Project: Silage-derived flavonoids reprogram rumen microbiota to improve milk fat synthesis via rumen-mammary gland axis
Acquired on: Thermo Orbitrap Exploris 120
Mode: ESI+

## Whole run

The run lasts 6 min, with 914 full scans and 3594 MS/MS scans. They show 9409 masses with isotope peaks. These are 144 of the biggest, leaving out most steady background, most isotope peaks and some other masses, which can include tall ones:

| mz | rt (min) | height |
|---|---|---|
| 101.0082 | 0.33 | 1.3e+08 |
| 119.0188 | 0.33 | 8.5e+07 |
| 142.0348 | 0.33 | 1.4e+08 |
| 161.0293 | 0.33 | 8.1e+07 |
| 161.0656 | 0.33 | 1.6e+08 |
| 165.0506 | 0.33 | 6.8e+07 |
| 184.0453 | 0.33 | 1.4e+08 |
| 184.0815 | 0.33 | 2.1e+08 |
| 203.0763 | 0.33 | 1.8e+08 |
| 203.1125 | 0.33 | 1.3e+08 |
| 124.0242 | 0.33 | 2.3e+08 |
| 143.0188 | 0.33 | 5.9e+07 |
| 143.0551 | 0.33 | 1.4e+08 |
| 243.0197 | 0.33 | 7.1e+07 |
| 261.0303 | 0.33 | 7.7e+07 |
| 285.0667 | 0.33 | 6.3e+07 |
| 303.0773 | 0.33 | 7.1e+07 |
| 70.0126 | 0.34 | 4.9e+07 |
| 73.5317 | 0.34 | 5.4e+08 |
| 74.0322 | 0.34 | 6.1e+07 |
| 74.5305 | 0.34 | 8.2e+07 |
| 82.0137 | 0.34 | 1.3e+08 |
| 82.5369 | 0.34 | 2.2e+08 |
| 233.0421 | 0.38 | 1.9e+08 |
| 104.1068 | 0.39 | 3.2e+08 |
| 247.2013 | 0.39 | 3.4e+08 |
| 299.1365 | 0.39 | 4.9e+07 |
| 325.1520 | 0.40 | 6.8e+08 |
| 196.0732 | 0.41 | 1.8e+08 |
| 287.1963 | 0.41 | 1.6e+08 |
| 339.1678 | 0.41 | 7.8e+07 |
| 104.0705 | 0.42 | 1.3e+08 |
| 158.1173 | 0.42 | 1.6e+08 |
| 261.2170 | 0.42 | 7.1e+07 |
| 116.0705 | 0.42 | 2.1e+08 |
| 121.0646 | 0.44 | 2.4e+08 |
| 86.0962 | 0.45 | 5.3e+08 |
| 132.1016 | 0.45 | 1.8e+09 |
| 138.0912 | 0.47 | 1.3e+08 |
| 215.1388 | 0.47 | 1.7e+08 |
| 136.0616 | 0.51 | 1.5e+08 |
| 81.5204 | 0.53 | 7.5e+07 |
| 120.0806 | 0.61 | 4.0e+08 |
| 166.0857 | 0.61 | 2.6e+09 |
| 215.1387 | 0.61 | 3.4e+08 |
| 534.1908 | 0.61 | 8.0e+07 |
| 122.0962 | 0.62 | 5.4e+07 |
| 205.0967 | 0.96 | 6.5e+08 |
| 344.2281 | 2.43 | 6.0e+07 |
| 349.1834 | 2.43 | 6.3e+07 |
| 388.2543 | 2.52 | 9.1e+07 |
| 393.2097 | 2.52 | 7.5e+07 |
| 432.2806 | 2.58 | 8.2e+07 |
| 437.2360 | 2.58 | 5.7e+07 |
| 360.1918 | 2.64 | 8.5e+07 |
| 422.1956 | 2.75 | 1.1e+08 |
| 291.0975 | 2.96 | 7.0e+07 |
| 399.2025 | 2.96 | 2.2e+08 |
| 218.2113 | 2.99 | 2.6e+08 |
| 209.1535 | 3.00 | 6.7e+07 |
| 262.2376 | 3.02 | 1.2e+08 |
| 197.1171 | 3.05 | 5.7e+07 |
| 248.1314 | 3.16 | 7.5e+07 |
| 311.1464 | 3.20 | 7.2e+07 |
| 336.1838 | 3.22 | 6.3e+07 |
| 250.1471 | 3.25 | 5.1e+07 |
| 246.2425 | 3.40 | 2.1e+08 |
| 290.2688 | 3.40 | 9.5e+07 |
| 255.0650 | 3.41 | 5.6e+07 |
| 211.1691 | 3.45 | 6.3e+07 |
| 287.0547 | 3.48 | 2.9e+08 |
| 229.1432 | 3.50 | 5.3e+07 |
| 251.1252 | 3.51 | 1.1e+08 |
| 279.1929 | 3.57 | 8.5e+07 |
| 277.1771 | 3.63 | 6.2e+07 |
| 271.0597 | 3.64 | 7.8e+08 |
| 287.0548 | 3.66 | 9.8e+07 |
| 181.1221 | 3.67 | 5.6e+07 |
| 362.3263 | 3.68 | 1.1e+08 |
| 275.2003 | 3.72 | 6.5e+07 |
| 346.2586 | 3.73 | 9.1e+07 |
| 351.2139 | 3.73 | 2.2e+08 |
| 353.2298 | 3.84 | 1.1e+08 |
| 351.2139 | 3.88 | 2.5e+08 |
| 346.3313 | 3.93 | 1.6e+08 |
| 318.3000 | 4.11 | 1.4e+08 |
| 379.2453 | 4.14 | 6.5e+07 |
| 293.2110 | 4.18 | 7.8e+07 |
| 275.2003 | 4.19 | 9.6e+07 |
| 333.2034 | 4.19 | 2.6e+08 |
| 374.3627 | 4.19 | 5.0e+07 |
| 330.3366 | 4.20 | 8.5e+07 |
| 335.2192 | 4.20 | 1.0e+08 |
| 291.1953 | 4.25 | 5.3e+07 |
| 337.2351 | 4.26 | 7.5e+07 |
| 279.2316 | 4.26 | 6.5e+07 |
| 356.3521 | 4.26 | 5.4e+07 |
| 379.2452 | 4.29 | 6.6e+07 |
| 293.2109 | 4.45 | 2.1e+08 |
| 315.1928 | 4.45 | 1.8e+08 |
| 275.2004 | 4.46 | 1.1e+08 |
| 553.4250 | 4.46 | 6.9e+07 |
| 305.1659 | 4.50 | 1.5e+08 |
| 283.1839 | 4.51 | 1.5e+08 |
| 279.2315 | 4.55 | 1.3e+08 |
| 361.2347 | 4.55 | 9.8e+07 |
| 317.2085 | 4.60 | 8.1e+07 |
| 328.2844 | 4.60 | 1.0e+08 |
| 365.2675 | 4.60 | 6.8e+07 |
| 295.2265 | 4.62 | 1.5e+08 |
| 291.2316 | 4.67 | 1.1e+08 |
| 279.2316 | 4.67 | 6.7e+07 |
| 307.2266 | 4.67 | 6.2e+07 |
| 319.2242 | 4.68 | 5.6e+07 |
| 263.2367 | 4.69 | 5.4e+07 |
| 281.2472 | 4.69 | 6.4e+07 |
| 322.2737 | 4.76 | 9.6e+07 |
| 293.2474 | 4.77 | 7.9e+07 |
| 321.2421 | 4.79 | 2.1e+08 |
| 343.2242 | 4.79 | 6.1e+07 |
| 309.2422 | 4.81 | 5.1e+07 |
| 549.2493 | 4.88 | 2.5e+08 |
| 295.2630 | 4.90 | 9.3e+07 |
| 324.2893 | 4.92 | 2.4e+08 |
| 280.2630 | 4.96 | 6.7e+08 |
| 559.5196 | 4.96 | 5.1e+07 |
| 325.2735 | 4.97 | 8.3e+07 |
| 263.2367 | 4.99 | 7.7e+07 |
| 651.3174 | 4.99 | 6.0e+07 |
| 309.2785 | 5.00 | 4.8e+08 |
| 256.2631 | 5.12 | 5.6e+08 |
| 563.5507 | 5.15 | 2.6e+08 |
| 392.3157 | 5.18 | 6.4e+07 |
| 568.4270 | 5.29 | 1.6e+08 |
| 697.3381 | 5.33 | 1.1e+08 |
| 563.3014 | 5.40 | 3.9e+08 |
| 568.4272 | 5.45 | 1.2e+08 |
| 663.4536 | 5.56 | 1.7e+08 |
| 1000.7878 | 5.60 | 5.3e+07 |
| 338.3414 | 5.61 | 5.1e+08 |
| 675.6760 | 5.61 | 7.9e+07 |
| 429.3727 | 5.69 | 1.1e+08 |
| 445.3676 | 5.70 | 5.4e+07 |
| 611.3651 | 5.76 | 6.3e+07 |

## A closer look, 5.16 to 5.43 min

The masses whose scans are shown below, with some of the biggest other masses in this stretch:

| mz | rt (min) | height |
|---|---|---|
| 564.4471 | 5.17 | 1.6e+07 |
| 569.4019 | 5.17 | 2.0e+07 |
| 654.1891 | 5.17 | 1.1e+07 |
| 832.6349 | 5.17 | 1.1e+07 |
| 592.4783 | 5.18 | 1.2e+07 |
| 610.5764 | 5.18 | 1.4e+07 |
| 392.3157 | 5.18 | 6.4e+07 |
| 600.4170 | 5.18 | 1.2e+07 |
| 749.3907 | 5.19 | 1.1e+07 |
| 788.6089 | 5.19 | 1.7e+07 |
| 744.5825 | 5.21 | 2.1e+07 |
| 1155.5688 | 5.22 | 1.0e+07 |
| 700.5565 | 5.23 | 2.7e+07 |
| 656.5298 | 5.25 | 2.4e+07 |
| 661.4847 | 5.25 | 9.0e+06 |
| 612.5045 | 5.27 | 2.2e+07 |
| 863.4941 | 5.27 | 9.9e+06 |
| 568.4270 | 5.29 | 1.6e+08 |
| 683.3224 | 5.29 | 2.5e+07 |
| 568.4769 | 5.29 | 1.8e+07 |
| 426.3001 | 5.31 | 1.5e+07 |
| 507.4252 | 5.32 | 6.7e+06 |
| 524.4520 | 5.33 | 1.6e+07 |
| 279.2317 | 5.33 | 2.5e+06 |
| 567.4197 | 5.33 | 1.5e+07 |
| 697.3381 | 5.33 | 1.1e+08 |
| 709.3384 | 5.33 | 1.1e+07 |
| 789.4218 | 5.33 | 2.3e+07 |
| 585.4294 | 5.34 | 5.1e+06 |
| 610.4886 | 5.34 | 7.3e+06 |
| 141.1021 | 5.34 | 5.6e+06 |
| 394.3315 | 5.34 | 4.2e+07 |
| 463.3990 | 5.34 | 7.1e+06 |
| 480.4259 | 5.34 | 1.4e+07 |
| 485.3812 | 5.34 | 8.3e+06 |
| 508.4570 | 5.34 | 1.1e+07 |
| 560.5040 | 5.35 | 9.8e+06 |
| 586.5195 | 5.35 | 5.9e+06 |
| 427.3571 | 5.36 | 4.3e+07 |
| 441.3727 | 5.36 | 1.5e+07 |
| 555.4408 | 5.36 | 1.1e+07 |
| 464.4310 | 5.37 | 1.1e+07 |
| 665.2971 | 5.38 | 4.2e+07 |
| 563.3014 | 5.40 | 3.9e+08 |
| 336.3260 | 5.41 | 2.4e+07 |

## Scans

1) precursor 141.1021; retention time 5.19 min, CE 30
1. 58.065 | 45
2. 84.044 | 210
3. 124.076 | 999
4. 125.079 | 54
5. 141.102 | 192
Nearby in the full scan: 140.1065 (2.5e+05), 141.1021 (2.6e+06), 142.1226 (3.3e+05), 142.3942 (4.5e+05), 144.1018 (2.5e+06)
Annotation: Ion formula C7H13N2O+; adduct and structure open.
Annotated peaks:
- 58.065 C3H8N+
- 84.044 C4H6NO+
- 124.076 C7H10NO+
- 141.102 precursor

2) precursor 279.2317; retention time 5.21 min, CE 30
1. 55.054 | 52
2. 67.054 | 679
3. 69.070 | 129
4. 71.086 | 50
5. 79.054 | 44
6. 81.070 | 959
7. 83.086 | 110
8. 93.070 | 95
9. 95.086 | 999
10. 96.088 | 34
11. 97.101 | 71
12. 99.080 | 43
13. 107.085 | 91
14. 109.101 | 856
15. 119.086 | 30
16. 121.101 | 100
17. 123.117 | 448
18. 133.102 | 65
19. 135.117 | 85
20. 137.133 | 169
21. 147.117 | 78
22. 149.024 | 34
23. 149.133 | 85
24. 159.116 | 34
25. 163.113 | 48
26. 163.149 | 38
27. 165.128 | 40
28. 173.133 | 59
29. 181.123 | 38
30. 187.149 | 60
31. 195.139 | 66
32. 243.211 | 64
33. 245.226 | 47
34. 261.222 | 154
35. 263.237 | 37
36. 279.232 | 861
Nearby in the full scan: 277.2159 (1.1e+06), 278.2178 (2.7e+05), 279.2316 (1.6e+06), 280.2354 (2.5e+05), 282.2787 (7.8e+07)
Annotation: Ion formula C18H31O2+; adduct and structure open. Likely class: Fatty Acyls.
Annotated peaks:
- 55.054 C4H7+
- 67.054 C5H7+
- 69.070 C5H9+
- 71.086 C5H11+
- 79.054 C6H7+
- 81.070 C6H9+
- 83.086 C6H11+
- 93.070 C7H9+
- 95.086 C7H11+
- 97.101 C7H13+
- 99.080 C6H11O+
- 107.085 C8H11+
- 109.101 C8H13+
- 121.101 C9H13+
- 123.117 C9H15+
- 133.102 C10H13+
- 135.117 C10H15+
- 137.133 C10H17+
- 147.117 C11H15+
- 149.133 C11H17+
- 195.139 C12H19O2+
- 243.211 C18H27+
- 261.222 C18H29O+
- 279.232 precursor

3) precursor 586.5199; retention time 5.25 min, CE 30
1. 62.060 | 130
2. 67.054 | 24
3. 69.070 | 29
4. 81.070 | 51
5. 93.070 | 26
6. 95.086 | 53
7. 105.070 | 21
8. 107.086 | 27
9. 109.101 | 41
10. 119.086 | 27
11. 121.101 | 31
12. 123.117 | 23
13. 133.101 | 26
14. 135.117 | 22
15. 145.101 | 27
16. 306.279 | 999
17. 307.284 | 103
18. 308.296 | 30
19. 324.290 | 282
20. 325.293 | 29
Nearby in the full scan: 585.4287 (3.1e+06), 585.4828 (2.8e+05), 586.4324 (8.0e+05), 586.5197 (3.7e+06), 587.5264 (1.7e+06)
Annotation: C38H68NO3+; most likely C38H67NO3 as [M+H]+. No structure assigned. Likely class: Fatty Acyls.
Annotated peaks:
- 62.060 C2H8NO+
- 81.070 C6H9+
- 95.086 C7H11+
- 109.101 C8H13+
- 306.279 C20H36NO+
- 324.290 C20H38NO2+
Candidates for C38H67NO3 [M+H]+, with the chance of each:
- CCCCCC=CCC=CCCCCCCCC(=O)NCCOC(=O)CCCCCCCC=CCC=CCCCCC (in silico): 0.17
- CCCCCC=CCC=CCCCCCCCC(=O)N(CCO)C(=O)CCCCCCCC=CCC=CCCCCC: 0.14
- something else: 0.69

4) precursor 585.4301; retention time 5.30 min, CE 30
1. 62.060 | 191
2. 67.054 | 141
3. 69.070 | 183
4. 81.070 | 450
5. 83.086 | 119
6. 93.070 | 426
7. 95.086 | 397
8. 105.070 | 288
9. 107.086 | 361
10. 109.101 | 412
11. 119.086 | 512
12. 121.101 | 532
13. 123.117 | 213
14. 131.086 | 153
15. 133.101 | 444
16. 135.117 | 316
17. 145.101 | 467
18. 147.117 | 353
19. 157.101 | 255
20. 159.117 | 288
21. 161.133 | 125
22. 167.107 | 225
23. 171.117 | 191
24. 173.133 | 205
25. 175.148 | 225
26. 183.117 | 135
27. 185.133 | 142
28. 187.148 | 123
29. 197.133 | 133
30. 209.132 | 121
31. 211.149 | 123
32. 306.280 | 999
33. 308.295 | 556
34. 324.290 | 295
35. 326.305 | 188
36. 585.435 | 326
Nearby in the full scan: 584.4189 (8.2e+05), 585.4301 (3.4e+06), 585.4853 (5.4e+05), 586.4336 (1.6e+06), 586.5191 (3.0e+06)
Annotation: [M+H]+ of C40H56O3; best candidate, uncertain: Antheraxanthin, CC(C=CC=C(C)C=CC1=C(C)CC(O)CC1(C)C)=CC=CC=C(C)C=CC=C(C)C=CC12OC1(C)CC(O)CC2(C)C. Likely class: Prenol lipids.
Annotated peaks:
- 67.054 C5H7+
- 69.070 C5H9+
- 81.070 C6H9+
- 83.086 C6H11+
- 93.070 C7H9+
- 95.086 C7H11+
- 105.070 C8H9+
- 107.086 C8H11+
- 109.101 C8H13+
- 119.086 C9H11+
- 121.101 C9H13+
- 123.117 C9H15+
- 131.086 C10H11+
- 133.101 C10H13+
- 135.117 C10H15+
- 145.101 C11H13+
- 147.117 C11H15+
- 157.101 C12H13+
- 159.117 C12H15+
- 161.133 C12H17+
- 167.107 C10H15O2+
- 171.117 C13H15+
- 173.133 C13H17+
- 175.148 C13H19+
- 183.117 C14H15+
- 185.133 C14H17+
- 187.148 C14H19+
- 197.133 C15H17+
- 209.132 C16H17+
- 211.149 C16H19+
- 585.435 precursor
Candidates for C40H56O3 [M+H]+, with the chance of each:
- Antheraxanthin, CC(C=CC=C(C)C=CC1=C(C)CC(O)CC1(C)C)=CC=CC=C(C)C=CC=C(C)C=CC12OC1(C)CC(O)CC2(C)C: 0.50
- Flavoxanthin, CC(C=CC=C(C)C=CC1C(C)=CC(O)CC1(C)C)=CC=CC=C(C)C=CC=C(C)C1C=C2C(C)(C)CC(O)CC2(C)O1: 0.14
- CC(C=CC=C(C)C=CC1C(C)=CC(O)CC1(C)C)=CC=CC=C(C)C=CC=C(C)C=CC1(O)C(C)=CC(O)CC1(C)C: 0.07
- something else: 0.29

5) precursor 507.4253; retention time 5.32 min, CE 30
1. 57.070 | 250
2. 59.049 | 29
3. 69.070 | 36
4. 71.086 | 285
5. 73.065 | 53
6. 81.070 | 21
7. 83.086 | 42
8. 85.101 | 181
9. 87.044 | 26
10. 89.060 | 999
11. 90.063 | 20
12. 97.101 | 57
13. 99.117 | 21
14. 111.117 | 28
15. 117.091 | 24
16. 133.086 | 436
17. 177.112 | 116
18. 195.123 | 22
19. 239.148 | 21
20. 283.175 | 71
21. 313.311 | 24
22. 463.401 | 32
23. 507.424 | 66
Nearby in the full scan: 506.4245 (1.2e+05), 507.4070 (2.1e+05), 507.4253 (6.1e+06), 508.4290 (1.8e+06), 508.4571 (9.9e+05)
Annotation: C28H59O7+; most likely C28H58O7 as [M+H]+. No structure assigned. Likely class: Organooxygen compounds.
Annotated peaks:
- 57.070 C4H9+
- 71.086 C5H11+
- 73.065 C4H9O+
- 83.086 C6H11+
- 85.101 C6H13+
- 97.101 C7H13+
- 283.175 C12H27O7+
- 507.424 precursor
Candidates for C28H58O7 [M+H]+, with the chance of each:
- CCCCCCCCCCCCCCCCOCCOCCOCCOCCOCCOCCO: 0.27
- something else: 0.73

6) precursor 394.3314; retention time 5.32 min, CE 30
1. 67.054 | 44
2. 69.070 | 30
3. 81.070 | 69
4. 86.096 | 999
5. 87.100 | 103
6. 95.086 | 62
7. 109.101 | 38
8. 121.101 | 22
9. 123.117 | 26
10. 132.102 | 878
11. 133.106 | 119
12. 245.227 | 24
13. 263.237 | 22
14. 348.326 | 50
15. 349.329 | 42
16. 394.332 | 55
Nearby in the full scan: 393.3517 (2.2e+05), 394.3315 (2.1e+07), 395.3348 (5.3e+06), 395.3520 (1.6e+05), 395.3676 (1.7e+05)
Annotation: A weak lead: FA 18:2 amide of leucine, C24H43NO3, [M+H]+.
Annotated peaks:
- 67.054 C5H7+
- 81.070 C6H9+
- 86.096 C5H12N+
- 95.086 C7H11+
- 132.102 C6H14NO2+
- 348.326 C23H42NO+
- 394.332 precursor

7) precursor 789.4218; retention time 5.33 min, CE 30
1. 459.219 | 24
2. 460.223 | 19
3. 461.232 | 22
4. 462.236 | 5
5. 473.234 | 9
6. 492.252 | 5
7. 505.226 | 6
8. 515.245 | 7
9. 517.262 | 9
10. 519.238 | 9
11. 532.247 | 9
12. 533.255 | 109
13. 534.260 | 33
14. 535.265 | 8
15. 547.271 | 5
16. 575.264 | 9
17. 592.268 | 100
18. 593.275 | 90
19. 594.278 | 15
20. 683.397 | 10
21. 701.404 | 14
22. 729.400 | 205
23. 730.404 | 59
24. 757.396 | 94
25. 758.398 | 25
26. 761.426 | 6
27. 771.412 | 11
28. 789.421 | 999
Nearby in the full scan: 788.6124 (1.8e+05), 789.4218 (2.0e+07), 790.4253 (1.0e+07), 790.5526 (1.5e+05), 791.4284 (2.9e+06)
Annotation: Precursor loses CH4O to 757.396, C2H4O2 to 729.400. No confident formula. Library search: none.

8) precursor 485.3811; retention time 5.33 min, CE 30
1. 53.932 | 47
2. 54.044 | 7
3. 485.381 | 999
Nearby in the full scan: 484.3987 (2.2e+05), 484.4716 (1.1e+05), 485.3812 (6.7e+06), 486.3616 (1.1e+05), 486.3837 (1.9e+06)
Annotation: Ion formula C26H54NaO6+; adduct and structure open. Another ion of the same compound would help confirm this.

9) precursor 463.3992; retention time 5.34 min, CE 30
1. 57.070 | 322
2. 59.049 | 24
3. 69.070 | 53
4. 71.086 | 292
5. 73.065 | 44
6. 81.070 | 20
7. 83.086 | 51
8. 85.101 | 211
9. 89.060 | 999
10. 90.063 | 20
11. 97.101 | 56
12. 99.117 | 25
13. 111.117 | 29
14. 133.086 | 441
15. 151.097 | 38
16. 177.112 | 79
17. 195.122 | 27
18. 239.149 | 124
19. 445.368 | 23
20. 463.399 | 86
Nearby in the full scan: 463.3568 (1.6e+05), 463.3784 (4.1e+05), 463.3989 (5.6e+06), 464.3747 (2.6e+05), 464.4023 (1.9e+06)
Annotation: Appears at about the same time as scan 8, and the two masses fit one molecule, C26H54O6, as [M+Na]+ there and [M+H]+ here. Tentatively 2-[2-[2-[2-(2-hexadecoxyethoxy)ethoxy]ethoxy]ethoxy]ethanol, CCCCCCCCCCCCCCCCOCCOCCOCCOCCOCCO or a related isomer (C26H54O6, [M+H]+). Likely class: Organooxygen compounds.
Annotated peaks:
- 57.070 C4H9+
- 69.070 C5H9+
- 71.086 C5H11+
- 73.065 C4H9O+
- 83.086 C6H11+
- 85.101 C6H13+
- 97.101 C7H13+
- 239.149 C10H23O6+
- 463.399 precursor
Candidates for C26H54O6 [M+H]+, with the chance of each:
- 2-[2-[2-[2-(2-hexadecoxyethoxy)ethoxy]ethoxy]ethoxy]ethanol, CCCCCCCCCCCCCCCCOCCOCCOCCOCCOCCO: 0.38
- something else: 0.62

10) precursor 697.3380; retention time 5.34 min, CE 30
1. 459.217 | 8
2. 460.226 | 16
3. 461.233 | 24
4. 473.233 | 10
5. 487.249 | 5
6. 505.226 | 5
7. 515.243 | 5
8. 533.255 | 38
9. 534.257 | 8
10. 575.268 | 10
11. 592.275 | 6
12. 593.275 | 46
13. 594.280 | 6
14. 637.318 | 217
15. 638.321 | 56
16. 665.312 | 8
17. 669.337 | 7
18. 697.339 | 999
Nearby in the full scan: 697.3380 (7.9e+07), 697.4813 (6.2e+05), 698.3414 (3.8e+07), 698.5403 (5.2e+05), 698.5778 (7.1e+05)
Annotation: Precursor loses C2H4O2 to 637.318. Formula candidates: C41H47F2N4O2S+ 0.18. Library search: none.

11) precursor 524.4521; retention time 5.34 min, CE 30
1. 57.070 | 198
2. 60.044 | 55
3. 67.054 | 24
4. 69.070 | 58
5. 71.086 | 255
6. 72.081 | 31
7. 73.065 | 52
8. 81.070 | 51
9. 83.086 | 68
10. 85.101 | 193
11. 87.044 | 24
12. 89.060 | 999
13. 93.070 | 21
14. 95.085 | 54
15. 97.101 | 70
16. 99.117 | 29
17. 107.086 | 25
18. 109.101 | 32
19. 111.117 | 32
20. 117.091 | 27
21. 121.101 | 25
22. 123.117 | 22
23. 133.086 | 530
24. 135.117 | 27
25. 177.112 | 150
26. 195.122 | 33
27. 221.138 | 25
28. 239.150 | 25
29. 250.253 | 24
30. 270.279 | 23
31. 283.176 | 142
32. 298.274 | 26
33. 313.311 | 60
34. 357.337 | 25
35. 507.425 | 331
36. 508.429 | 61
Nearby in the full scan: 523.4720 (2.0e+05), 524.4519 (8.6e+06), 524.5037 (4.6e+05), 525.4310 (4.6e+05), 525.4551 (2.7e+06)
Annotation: Comes out with scan 5, and together they fit one molecule, C28H58O7, as [M+H]+ there and [M+NH4]+ here. That would make the ion C28H62NO7+.
Annotated peaks:
- 57.070 C4H9+
- 69.070 C5H9+
- 71.086 C5H11+
- 73.065 C4H9O+
- 81.070 C6H9+
- 83.086 C6H11+
- 85.101 C6H13+
- 95.085 C7H11+
- 97.101 C7H13+
- 283.176 C12H27O7+
- 507.425 C28H59O7+
Candidates for C28H58O7 [M+NH4]+, with the chance of each:
- CCCCCCCCCCCCCCCCOCCOCCOCCOCCOCCOCCO: 0.49
- something else: 0.51

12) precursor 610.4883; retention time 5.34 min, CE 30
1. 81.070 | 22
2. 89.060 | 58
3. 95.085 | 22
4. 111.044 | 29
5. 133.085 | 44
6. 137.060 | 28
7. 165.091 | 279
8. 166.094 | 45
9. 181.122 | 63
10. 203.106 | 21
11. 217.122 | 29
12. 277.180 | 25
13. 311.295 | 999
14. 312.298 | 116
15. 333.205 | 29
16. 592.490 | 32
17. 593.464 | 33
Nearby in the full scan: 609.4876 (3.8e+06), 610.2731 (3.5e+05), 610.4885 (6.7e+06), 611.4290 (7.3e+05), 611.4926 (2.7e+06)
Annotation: Tentatively CCCCCCCCCCCCCCCCCC(=O)OCCOCCOCCOCCOCCOCCOCCO or a related isomer (C32H64O9, [M+NH4]+). Likely class: Fatty Acyls.
Annotated peaks:
- 165.091 C10H13O2+
- 181.122 C11H17O2+
- 311.295 C20H39O2+

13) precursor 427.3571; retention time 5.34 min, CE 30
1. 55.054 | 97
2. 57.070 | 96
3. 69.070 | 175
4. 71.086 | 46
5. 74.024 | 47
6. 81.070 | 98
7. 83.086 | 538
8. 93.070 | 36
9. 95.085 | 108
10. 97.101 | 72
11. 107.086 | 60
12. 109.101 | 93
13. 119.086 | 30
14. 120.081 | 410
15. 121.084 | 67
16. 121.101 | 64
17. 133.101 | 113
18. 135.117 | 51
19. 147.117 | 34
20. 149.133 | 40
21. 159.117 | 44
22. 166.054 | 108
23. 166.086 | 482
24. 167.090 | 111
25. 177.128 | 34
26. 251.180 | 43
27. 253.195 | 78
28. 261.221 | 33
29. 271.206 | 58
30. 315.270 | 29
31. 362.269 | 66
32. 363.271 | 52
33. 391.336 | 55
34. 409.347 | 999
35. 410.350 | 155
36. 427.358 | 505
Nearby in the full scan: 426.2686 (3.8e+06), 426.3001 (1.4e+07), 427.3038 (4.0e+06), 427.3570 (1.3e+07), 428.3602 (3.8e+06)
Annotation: Precursor loses H2O to 409.347. Small ions: 135.117 C10H15+, 133.101 C10H13+, 121.101 C9H13+, 120.081 C8H10N+, 109.101 C8H13+, 107.086 C8H11+, 97.101 C7H13+, 95.085 C7H11+, 83.086 C6H11+, 81.070 C6H9+, 69.070 C5H9+, 57.070 C4H9+, 55.054 C4H7+. Commonly read as 120.081 (phenylalanine immonium), though other structures fit. No confident formula. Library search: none.

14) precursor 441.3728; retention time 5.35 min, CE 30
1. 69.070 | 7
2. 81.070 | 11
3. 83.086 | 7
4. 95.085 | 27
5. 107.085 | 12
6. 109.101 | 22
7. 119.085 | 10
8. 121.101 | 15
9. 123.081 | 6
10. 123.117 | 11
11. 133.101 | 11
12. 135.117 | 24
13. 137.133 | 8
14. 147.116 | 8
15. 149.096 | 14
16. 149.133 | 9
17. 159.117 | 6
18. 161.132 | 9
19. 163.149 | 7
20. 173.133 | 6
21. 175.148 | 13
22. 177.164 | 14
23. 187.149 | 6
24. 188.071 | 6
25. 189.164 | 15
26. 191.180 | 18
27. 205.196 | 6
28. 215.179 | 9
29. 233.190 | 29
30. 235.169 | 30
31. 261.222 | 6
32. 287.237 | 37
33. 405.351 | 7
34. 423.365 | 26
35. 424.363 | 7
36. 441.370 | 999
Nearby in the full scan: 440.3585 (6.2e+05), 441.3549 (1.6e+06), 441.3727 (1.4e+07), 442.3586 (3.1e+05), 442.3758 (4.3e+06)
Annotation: [M+H]+ of 11-oxo-alpha-amyrin (C30H48O2); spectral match. CC1CCC2(C)CCC3(C)C(=CC(=O)C4C5(C)CCC(O)C(C)(C)C5CCC43C)C2C1C. Class: Lipids and lipid-like molecules > Prenol lipids.
Annotated peaks:
- 69.070 C5H9+
- 81.070 C6H9+
- 83.086 C6H11+
- 95.085 C7H11+
- 107.085 C8H11+
- 109.101 C8H13+
- 119.085 C9H11+
- 121.101 C9H13+
- 123.117 C9H15+
- 133.101 C10H13+
- 135.117 C10H15+
- 137.133 C10H17+
- 147.116 C11H15+
- 149.096 C10H13O+
- 149.133 C11H17+
- 161.132 C12H17+
- 163.149 C12H19+
- 175.148 C13H19+
- 177.164 C13H21+
- 187.149 C14H19+
- 189.164 C14H21+
- 191.180 C14H23+
- 215.179 C16H23+
- 233.190 C16H25O+
- 235.169 C15H23O2+
- 287.237 C20H31O+
- 441.370 precursor

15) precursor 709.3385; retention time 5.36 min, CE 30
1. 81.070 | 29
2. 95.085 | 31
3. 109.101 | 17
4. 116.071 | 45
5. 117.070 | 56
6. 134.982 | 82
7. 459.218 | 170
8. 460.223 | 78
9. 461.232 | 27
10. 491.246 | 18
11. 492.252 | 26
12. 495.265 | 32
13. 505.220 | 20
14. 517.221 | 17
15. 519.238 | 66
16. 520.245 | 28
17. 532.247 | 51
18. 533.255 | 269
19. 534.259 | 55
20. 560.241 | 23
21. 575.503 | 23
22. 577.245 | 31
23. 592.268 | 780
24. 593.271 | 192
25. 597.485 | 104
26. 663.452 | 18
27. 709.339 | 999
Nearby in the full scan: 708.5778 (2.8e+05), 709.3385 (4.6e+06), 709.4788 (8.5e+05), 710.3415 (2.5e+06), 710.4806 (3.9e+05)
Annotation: Small ions: 117.070 C9H9+, 116.071 C5H10NO2+. No confident formula. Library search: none.

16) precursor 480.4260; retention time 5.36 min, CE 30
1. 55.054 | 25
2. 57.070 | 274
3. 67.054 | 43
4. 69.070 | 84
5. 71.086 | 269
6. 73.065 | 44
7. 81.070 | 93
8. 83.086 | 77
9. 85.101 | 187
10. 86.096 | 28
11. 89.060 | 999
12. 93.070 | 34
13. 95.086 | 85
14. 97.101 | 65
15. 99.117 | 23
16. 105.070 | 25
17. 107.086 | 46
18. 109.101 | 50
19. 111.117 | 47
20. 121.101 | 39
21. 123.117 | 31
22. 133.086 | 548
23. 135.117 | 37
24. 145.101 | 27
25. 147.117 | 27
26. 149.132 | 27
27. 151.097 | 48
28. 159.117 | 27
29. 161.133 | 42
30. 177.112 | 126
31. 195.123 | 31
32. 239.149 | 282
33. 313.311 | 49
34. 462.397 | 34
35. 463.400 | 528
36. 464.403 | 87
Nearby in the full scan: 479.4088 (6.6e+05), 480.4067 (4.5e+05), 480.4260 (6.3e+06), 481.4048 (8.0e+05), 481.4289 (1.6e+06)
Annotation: Elutes with scan 9, and together they fit one molecule, C26H54O6, as [M+H]+ there and [M+NH4]+ here. So this ion is probably C26H58NO6+.
Annotated peaks:
- 57.070 C4H9+
- 67.054 C5H7+
- 69.070 C5H9+
- 71.086 C5H11+
- 73.065 C4H9O+
- 81.070 C6H9+
- 83.086 C6H11+
- 85.101 C6H13+
- 95.086 C7H11+
- 97.101 C7H13+
- 107.086 C8H11+
- 109.101 C8H13+
- 111.117 C8H15+
- 151.097 C6H15O4+
- 161.133 C12H17+
- 239.149 C10H23O6+
- 463.400 C26H55O6+
Candidates for C26H54O6 [M+NH4]+, with the chance of each:
- 2-[2-[2-[2-(2-hexadecoxyethoxy)ethoxy]ethoxy]ethoxy]ethanol, CCCCCCCCCCCCCCCCOCCOCCOCCOCCOCCO: 0.48
- something else: 0.52

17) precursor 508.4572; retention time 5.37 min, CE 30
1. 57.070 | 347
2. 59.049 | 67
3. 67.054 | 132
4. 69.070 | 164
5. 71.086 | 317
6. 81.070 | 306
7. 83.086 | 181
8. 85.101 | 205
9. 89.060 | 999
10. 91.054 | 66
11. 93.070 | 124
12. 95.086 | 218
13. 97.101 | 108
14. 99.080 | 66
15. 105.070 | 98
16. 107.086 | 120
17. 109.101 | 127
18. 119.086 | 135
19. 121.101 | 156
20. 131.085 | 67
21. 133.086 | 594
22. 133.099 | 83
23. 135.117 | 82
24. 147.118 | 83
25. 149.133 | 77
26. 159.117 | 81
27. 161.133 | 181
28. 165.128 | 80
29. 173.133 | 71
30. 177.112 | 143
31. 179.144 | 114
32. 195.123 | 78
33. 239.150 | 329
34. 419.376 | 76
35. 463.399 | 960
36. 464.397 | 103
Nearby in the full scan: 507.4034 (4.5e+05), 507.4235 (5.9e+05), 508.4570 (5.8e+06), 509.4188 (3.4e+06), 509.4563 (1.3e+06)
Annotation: Best ion formula, uncertain: C28H62NO6+. The call may need more than this one scan.
Annotated peaks:
- 57.070 C4H9+
- 59.049 C3H7O+
- 67.054 C5H7+
- 69.070 C5H9+
- 71.086 C5H11+
- 81.070 C6H9+
- 83.086 C6H11+
- 85.101 C6H13+
- 91.054 C7H7+
- 93.070 C7H9+
- 95.086 C7H11+
- 97.101 C7H13+
- 99.080 C6H11O+
- 105.070 C8H9+
- 107.086 C8H11+
- 109.101 C8H13+
- 119.086 C9H11+
- 121.101 C9H13+
- 131.085 C10H11+
- 135.117 C10H15+
- 149.133 C11H17+
- 159.117 C12H15+
- 161.133 C12H17+
- 165.128 C11H17O+
- 173.133 C13H17+
- 179.144 C12H19O+
- 195.123 C8H19O5+
- 463.399 C26H55O6+
Candidates for C28H58O6 [M+NH4]+, with the chance of each:
- 2-[2-[2-[2-(2-octadecoxyethoxy)ethoxy]ethoxy]ethoxy]ethanol, CCCCCCCCCCCCCCCCCCOCCOCCOCCOCCOCCO: 0.32
- something else: 0.68

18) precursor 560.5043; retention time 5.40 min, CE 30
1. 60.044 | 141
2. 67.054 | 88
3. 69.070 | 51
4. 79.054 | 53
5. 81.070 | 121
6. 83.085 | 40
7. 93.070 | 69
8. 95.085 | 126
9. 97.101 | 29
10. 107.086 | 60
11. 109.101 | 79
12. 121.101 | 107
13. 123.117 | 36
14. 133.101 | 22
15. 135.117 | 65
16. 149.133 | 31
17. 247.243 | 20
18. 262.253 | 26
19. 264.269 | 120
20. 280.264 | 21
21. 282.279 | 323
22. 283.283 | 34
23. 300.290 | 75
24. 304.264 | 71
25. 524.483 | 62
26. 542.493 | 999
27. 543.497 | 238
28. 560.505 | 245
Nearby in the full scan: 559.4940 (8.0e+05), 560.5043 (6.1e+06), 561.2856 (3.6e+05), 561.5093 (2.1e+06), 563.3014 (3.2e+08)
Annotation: Best ion formula, uncertain: C36H66NO3+.
Annotated peaks:
- 60.044 C2H6NO+
- 67.054 C5H7+
- 69.070 C5H9+
- 79.054 C6H7+
- 81.070 C6H9+
- 83.085 C6H11+
- 93.070 C7H9+
- 95.085 C7H11+
- 107.086 C8H11+
- 109.101 C8H13+
- 121.101 C9H13+
- 135.117 C10H15+
- 264.269 C18H34N+
- 282.279 C18H36NO+
- 300.290 C18H38NO2+
- 304.264 C20H34NO+
- 524.483 C36H62NO+
- 542.493 C36H64NO2+
- 560.505 precursor

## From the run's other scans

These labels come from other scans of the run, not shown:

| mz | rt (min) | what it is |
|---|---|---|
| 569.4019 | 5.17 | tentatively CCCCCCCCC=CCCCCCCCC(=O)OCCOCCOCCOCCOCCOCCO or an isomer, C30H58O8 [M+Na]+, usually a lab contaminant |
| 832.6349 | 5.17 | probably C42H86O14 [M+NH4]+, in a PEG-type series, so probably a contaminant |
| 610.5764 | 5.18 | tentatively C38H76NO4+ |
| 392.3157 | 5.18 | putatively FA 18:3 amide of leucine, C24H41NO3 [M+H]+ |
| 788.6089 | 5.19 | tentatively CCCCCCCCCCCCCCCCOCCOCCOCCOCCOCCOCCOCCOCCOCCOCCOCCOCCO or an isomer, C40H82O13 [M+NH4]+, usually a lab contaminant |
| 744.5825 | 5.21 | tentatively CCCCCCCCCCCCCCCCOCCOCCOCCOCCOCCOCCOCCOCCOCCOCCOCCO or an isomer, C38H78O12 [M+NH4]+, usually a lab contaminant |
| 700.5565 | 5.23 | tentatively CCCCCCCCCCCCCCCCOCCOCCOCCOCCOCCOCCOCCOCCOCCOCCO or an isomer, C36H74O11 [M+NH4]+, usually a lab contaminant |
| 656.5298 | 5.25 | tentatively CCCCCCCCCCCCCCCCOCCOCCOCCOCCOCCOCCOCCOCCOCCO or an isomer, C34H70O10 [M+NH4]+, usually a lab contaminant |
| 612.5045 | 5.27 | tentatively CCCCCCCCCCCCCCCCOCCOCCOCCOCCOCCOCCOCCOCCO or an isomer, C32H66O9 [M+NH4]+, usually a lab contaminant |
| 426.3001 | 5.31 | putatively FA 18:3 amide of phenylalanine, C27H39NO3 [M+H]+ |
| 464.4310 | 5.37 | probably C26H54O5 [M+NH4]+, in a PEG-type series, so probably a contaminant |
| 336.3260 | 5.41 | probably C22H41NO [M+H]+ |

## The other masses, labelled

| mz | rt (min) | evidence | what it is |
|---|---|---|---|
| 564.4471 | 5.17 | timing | probably [M+NH4]+ of the molecule that gives 569.4019 (tentatively CCCCCCCCC=CCCCCCCCC(=O)OCCOCCOCCOCCOCCOCCO or an isomer), usually a lab contaminant |
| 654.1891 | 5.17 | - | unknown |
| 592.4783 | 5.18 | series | likely a PEG-type polymer or detergent, in a series 44.026 Da apart in neutral mass |
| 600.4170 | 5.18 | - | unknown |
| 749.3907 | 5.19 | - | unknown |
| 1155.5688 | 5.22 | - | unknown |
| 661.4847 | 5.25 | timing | probably [M+Na]+ of the molecule that gives 656.5298 (tentatively CCCCCCCCCCCCCCCCOCCOCCOCCOCCOCCOCCOCCOCCOCCO or an isomer), usually a lab contaminant |
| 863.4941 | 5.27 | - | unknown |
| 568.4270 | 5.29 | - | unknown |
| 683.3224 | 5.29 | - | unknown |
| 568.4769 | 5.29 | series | likely a PEG-type polymer or detergent, in a series 44.026 Da apart in neutral mass |
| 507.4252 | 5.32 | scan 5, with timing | probably [M+H]+ of the molecule that gives 524.4520 (C28H58O7), in a PEG-type series, so probably a contaminant |
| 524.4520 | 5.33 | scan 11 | probably C28H58O7 [M+NH4]+, in a PEG-type series, so probably a contaminant |
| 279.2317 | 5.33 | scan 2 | C18H31O2+ |
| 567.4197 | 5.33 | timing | probably [M+H-H2O]+ of the molecule that gives 585.4294 (tentatively Antheraxanthin) |
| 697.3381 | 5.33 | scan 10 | unknown |
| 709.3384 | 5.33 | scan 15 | unknown |
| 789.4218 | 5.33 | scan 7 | unknown |
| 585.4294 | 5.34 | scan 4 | tentatively Antheraxanthin, C40H56O3 [M+H]+ |
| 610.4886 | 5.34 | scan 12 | tentatively CCCCCCCCCCCCCCCCCC(=O)OCCOCCOCCOCCOCCOCCOCCO or an isomer, C32H64O9 [M+NH4]+, usually a lab contaminant |
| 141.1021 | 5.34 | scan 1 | C7H13N2O+ |
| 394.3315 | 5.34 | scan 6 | tentatively FA 18:2 amide of leucine, C24H43NO3 [M+H]+ |
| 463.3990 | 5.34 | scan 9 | tentatively 2-[2-[2-[2-(2-hexadecoxyethoxy)ethoxy]ethoxy]ethoxy]ethanol or an isomer, C26H54O6 [M+H]+, usually a lab contaminant |
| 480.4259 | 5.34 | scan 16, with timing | probably [M+NH4]+ of the molecule that gives 463.3990 (C26H54O6), usually a lab contaminant |
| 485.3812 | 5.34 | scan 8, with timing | probably [M+Na]+ of the molecule that gives 463.3990 (C26H54O6), usually a lab contaminant |
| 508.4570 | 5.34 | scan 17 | tentatively C28H62NO6+, in a PEG-type series, so probably a contaminant |
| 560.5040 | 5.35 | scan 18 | tentatively C36H66NO3+ |
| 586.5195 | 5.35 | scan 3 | probably C38H67NO3 [M+H]+ |
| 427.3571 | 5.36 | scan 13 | unknown |
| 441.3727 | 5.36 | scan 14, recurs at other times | putatively 11-oxo-alpha-amyrin, C30H48O2 [M+H]+ (perhaps background, or a peak's tail) |
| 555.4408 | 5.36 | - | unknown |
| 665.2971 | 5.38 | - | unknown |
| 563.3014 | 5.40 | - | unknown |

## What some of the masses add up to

- At 5.17 min, 2 masses probably come from one molecule, tentatively CCCCCCCCC=CCCCCCCCC(=O)OCCOCCOCCOCCOCCOCCO or an isomer (C30H58O8), usually a lab contaminant: 569.4019 [M+Na]+ and 564.4471 [M+NH4]+.
- At 5.25 min, 2 masses probably come from one molecule, tentatively CCCCCCCCCCCCCCCCOCCOCCOCCOCCOCCOCCOCCOCCOCCO or an isomer (C34H70O10), usually a lab contaminant: 656.5298 [M+NH4]+ and 661.4847 [M+Na]+.
- At 5.33 min, 2 masses probably come from one molecule, C28H58O7, in a PEG-type series, so probably a contaminant: 524.4520 [M+NH4]+ and 507.4252 [M+H]+.
- At 5.34 min, 2 masses probably come from one molecule, tentatively Antheraxanthin (C40H56O3): 585.4294 [M+H]+ and 567.4197 [M+H-H2O]+.
- At 5.34 min, 3 masses probably come from one molecule, tentatively 2-[2-[2-[2-(2-hexadecoxyethoxy)ethoxy]ethoxy]ethoxy]ethanol or an isomer (C26H54O6), usually a lab contaminant: 463.3990 [M+H]+, 485.3812 [M+Na]+ and 480.4259 [M+NH4]+.